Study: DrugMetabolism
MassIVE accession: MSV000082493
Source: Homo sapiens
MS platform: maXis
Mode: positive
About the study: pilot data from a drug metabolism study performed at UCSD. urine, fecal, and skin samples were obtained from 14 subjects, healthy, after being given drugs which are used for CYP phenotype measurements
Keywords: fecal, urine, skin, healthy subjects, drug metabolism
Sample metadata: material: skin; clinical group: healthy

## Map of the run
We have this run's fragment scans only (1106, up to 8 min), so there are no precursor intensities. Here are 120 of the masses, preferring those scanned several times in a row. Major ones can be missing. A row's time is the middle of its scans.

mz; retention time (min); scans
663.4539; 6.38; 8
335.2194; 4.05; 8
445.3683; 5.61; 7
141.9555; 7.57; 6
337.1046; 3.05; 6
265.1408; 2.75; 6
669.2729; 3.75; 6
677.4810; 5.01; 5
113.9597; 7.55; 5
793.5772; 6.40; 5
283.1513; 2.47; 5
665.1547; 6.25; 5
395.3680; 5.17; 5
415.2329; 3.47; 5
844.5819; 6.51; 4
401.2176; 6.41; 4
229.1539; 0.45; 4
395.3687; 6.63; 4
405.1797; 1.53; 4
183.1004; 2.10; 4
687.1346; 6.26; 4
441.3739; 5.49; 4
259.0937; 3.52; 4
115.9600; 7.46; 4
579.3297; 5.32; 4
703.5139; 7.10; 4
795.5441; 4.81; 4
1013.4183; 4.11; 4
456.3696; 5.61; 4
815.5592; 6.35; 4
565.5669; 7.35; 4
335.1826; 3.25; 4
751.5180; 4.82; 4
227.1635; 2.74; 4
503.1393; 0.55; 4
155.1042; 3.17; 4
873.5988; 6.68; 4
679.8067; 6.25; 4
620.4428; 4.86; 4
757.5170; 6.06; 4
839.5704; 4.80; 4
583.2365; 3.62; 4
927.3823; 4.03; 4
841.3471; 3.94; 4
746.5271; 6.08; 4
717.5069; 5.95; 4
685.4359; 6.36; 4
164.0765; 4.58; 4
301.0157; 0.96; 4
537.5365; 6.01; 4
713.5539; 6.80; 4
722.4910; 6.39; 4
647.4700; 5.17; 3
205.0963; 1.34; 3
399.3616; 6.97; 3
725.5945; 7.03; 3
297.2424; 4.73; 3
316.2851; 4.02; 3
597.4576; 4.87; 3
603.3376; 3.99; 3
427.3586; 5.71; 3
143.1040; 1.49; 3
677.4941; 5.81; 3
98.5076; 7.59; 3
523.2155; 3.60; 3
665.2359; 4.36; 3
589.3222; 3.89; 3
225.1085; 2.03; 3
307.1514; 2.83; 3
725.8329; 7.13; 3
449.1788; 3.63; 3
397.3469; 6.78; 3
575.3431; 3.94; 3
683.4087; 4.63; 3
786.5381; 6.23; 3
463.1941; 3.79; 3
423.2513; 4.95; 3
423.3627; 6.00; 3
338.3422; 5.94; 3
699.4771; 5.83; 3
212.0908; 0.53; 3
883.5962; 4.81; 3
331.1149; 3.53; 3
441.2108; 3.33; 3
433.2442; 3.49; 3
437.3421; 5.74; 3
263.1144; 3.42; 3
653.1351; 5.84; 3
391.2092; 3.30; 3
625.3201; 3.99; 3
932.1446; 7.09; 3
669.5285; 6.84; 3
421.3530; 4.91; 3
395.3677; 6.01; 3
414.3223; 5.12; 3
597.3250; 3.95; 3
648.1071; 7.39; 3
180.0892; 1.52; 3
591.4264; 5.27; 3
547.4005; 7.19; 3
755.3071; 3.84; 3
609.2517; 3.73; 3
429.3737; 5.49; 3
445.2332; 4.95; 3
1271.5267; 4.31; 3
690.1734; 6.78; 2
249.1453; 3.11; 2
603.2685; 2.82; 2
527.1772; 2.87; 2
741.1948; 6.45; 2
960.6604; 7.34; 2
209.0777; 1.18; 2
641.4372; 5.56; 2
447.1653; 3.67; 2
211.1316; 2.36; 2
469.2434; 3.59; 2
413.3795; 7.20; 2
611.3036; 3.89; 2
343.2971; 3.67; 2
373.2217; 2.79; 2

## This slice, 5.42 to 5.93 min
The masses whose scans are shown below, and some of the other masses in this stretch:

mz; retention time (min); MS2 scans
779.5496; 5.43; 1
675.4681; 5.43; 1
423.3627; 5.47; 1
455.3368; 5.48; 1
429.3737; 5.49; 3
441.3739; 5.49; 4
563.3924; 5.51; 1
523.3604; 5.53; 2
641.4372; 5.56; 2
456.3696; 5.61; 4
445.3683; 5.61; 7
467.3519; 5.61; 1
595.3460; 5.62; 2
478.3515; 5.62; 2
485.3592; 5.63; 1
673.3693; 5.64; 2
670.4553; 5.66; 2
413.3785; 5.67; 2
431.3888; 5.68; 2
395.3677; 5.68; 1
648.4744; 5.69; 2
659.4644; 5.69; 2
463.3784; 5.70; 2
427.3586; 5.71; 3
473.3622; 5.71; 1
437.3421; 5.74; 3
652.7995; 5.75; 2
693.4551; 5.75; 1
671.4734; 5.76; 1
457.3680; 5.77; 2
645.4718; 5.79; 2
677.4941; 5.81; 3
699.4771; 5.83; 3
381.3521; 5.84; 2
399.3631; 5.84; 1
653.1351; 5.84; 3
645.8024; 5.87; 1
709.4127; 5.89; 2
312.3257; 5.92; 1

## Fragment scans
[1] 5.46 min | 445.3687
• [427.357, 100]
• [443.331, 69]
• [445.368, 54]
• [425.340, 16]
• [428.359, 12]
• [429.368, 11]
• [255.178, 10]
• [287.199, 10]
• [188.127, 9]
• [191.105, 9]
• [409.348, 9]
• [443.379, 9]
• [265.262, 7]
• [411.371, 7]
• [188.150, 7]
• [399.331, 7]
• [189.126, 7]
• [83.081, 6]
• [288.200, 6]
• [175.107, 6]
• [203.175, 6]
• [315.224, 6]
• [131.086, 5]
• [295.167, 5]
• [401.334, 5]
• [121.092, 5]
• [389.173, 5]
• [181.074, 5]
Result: Tentative composition C29H49O3+.

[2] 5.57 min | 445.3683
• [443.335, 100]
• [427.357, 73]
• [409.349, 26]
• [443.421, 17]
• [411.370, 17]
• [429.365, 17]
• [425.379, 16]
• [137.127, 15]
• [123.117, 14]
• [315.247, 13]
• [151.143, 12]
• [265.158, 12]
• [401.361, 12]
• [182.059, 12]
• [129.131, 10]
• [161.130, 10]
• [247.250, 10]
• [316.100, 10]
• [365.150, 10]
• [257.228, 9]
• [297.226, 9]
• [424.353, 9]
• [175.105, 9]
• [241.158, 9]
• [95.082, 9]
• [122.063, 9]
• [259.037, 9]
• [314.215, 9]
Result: Tentative composition C29H49O3+.

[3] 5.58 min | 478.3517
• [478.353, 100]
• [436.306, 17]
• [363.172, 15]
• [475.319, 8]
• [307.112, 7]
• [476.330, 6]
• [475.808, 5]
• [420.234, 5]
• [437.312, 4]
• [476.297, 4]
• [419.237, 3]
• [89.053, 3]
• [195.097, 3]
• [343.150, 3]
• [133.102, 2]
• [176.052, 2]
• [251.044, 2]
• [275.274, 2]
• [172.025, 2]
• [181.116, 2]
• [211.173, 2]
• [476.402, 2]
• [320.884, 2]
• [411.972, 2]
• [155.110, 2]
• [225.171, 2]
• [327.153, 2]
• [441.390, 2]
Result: Tentative composition C26H49NNaO5+. This ion alone may not settle the call.

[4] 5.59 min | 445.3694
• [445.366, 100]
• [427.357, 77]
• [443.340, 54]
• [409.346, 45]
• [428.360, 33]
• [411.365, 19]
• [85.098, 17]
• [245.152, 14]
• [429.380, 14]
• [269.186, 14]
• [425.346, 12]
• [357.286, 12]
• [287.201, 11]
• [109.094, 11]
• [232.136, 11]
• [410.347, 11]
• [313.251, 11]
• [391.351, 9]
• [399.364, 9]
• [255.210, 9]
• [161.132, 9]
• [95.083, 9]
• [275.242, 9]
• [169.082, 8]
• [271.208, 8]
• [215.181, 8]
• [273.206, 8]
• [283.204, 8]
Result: Tentative composition C29H49O3+.

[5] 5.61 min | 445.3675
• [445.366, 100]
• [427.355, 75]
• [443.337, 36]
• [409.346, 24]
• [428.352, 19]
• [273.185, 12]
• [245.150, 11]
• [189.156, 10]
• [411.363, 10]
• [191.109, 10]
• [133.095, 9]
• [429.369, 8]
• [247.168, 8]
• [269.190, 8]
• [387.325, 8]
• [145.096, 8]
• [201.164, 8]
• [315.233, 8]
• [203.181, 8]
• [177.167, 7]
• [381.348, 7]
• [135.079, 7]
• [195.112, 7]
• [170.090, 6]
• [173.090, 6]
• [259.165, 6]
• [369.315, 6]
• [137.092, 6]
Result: Tentative composition C29H49O3+.
Peak formulas, by exact mass: 445.366 = C29H49O3+ precursor; 427.355 = C29H47O2+; 409.346 = C29H45O+; 387.325 = C26H43O2+; 381.348 = C28H45+; 369.315 = C26H41O+; 315.233 = C21H31O2+; 273.185 = C18H25O2+; 247.168 = C16H23O2+; 245.150 = C16H21O2+; 201.164 = C15H21+; 135.079 = C9H11O+
Chance of each structure for C29H48O3 [M+H]+: 0.04 CCC(CCC(C)C1CCC2C3=C(CCC21C)C1(C)CCC(O)CC12OC2C3O)C(C)C; 0.03 23-methylergosta-7, 22-diene-3beta, 5alpha, 6beta-triol, CC(=CC(C)C1CCC2C3=CC(O)C4(O)CC(O)CCC4(C)C3CCC21C)C(C)C(C)C; 0.03 CCC(CCC(C)C1CCC2C1(C)CCC1C23C=CC2(CC(O)CCC12C)OO3)C(C)C; 0.90 not listed

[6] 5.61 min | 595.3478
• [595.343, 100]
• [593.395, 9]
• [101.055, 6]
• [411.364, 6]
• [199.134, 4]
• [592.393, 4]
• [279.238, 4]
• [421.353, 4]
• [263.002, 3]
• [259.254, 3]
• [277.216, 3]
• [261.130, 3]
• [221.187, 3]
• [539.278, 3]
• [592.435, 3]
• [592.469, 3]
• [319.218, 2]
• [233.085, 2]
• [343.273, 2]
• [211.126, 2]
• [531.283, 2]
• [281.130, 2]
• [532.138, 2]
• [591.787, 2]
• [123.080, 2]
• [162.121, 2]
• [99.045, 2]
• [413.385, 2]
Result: Tentative composition C30H52NaO10+. This ion alone may not settle the call.

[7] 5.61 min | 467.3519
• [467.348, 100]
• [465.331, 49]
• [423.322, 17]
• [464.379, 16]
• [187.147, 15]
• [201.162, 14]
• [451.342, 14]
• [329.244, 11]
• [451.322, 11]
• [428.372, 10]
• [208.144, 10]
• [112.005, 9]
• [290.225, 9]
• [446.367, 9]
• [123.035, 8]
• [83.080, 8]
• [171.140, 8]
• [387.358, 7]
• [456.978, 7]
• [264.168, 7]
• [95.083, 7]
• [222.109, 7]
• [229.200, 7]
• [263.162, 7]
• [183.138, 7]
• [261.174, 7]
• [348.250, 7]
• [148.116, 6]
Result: Tentative composition C31H47O3+. This scan alone may not settle the call.

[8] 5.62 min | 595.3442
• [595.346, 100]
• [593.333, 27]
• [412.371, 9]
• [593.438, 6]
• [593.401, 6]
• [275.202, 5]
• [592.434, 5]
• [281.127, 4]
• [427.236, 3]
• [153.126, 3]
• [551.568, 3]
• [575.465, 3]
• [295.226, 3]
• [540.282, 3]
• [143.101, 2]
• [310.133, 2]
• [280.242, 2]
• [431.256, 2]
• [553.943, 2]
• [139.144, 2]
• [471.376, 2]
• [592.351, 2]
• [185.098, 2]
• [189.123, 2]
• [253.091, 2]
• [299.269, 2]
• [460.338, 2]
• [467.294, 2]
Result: Tentative composition C30H52NaO10+. This ion alone may not settle the call.

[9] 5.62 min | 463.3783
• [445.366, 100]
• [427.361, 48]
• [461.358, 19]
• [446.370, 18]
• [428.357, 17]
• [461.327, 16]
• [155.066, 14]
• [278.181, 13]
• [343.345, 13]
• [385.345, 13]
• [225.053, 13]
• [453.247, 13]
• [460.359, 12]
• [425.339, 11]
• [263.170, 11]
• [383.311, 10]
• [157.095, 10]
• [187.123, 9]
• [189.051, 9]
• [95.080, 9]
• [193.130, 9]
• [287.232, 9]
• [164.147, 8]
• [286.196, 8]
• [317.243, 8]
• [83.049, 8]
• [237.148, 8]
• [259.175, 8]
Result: Tentative composition C29H51O4+.

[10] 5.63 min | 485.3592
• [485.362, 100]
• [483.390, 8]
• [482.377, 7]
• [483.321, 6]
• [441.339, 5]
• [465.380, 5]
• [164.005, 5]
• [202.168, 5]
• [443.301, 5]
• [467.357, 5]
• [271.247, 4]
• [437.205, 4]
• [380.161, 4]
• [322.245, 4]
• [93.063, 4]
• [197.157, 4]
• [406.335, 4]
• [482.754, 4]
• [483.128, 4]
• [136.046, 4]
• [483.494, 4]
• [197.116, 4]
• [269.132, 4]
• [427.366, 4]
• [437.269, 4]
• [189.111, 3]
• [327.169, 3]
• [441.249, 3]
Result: Tentative composition C29H50NaO4+. This ion alone may not settle the call.

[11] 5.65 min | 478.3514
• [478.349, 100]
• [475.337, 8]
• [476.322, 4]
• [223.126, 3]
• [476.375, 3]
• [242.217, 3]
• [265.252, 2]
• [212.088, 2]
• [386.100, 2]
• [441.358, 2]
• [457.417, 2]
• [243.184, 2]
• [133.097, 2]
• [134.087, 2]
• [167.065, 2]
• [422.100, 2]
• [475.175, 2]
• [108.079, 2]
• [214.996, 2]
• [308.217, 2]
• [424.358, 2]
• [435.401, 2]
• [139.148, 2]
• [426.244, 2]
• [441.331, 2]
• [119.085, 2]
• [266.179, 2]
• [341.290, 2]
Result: Ion formula C26H49NNaO5+; adduct and structure open. This ion alone may not settle the call.

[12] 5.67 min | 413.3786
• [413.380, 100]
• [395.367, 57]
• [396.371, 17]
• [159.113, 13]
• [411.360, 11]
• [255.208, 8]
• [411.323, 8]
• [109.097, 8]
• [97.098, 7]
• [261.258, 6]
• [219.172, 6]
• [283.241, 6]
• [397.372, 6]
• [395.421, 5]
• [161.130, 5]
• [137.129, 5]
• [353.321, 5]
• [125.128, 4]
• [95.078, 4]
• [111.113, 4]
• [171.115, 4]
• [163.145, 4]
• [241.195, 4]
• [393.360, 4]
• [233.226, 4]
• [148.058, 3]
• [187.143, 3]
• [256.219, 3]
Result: Ion formula C29H49O+; adduct and structure open.
Peak formulas, by exact mass: 413.380 = C29H49O+ precursor; 395.367 = C29H47+; 353.321 = C26H41+; 283.241 = C21H31+; 261.258 = C19H33+; 255.208 = C19H27+; 241.195 = C18H25+; 233.226 = C17H29+; 219.172 = C15H23O+; 171.115 = C13H15+; 161.130 = C12H17+
Chance of each structure for C29H48O [M+H]+: 0.25 24-Methylenelophenol, C=C(CCC(C)C1CCC2C3=CCC4C(C)C(O)CCC4(C)C3CCC21C)C(C)C; 0.06 4alpha-Methylfecosterol, C=C(CCC(C)C1CCC2C3=C(CCC21C)C1(C)CCC(O)C(C)C1CC3)C(C)C; 0.03 CC(C)=C(C)CCCC(C)C1CCC2C3=C(CCC21C)C1(C)CCC(O)CC1CC3 (in silico); 0.66 not listed

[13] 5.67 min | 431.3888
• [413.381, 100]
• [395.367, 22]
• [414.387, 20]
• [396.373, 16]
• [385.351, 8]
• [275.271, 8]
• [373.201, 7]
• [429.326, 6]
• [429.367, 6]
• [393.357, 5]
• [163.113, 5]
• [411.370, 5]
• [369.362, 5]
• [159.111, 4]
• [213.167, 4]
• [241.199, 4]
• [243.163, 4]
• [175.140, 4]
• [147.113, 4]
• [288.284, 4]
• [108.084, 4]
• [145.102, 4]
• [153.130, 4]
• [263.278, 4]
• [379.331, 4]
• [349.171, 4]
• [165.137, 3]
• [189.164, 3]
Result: Tentative composition C29H51O2+.

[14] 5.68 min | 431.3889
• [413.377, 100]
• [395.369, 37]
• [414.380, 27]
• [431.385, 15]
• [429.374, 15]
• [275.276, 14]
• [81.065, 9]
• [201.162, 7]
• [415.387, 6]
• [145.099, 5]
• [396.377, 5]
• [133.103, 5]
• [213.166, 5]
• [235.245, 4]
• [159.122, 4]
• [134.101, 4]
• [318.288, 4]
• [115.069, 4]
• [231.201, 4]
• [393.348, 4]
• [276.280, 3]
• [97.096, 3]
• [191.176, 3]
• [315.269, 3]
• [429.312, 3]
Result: Tentative composition C29H51O2+.
Peak formulas, by exact mass: 431.385 = C29H51O2+ precursor; 413.377 = C29H49O+; 395.369 = C29H47+; 201.162 = C15H21+; 145.099 = C11H13+

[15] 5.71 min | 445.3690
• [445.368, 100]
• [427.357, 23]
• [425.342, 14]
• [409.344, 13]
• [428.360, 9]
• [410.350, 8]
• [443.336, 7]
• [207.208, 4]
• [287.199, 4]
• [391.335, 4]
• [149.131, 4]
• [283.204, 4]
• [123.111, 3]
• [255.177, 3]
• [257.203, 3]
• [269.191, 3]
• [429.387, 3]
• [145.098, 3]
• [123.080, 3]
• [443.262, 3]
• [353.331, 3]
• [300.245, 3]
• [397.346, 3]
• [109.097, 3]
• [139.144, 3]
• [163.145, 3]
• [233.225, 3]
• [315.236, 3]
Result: Ion formula C29H49O3+; adduct and structure open.
Peak formulas, by exact mass: 445.368 = C29H49O3+ precursor; 427.357 = C29H47O2+; 409.344 = C29H45O+; 397.346 = C28H45O+; 391.335 = C29H43+; 287.199 = C19H27O2+; 233.225 = C17H29+; 207.208 = C15H27+; 149.131 = C11H17+; 123.080 = C8H11O+

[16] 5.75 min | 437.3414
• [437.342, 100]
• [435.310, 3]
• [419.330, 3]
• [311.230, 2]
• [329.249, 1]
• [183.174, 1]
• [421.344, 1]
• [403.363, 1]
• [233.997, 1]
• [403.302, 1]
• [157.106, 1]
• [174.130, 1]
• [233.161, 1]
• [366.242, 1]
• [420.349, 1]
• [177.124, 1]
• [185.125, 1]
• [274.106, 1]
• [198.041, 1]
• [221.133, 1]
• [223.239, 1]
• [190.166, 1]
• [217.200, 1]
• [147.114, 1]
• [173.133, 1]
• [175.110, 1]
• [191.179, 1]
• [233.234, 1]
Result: Tentative composition C30H45O2+. This scan alone may not settle the call.

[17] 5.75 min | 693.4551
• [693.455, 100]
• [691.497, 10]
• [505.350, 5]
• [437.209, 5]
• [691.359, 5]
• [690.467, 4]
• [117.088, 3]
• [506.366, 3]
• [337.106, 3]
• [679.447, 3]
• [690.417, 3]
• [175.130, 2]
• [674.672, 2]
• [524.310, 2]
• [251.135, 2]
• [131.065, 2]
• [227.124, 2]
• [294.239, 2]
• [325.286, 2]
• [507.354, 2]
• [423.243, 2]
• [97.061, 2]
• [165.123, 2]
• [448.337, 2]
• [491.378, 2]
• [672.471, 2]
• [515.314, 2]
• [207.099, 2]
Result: Ion formula C37H66NaO10+; adduct and structure open. This ion alone may not settle the call.

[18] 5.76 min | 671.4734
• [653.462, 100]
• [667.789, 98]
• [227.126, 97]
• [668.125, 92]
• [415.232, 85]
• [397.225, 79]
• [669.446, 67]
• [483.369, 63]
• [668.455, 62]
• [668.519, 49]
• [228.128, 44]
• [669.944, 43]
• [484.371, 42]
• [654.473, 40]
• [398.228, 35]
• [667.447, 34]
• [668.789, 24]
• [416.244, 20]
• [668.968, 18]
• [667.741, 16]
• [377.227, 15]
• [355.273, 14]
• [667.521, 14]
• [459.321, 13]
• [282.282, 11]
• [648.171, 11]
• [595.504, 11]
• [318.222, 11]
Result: Ion formula C37H67O10+; adduct and structure open. This scan alone may not settle the call.

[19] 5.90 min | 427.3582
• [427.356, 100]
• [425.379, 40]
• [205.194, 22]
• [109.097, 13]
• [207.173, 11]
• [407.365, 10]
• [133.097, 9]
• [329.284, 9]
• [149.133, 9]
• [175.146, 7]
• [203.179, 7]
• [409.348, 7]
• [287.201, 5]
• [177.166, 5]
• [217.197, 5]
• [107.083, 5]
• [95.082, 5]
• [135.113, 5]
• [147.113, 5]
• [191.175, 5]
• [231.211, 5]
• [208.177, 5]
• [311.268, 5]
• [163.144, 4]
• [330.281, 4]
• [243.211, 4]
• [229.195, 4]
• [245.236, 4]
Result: Tentative composition C29H47O2+.

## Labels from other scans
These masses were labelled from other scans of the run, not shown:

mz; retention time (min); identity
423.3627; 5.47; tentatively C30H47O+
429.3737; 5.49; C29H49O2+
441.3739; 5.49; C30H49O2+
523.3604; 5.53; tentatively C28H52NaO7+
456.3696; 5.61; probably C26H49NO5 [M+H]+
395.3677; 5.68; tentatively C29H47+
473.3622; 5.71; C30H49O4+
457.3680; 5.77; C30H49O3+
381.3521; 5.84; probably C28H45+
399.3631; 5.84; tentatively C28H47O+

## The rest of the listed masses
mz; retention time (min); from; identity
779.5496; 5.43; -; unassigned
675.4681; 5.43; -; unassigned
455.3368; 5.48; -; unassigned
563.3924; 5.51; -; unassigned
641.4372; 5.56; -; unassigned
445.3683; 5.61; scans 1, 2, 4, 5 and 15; tentatively C29H49O3+
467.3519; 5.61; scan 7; tentatively C31H47O3+
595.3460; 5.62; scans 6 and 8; tentatively C30H52NaO10+
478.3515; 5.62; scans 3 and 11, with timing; probably [M+Na]+ of the molecule that gives 456.3696 (C26H49NO5)
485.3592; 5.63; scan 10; tentatively C29H50NaO4+
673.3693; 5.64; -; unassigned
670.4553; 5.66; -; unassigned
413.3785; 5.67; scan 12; C29H49O+
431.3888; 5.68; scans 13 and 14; tentatively C29H51O2+
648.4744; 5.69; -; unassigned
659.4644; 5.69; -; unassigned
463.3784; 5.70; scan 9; tentatively C29H51O4+
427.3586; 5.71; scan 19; tentatively C29H47O2+
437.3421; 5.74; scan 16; tentatively C30H45O2+
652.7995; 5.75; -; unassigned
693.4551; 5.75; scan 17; probably C37H66NaO10+
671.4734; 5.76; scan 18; probably C37H67O10+
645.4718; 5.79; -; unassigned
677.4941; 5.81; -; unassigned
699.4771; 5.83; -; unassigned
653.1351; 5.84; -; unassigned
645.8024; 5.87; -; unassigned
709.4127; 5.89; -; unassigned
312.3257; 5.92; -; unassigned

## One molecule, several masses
- At 5.61 min, 2 masses probably come from one molecule, C26H49NO5: 456.3696 [M+H]+ and 478.3515 [M+Na]+.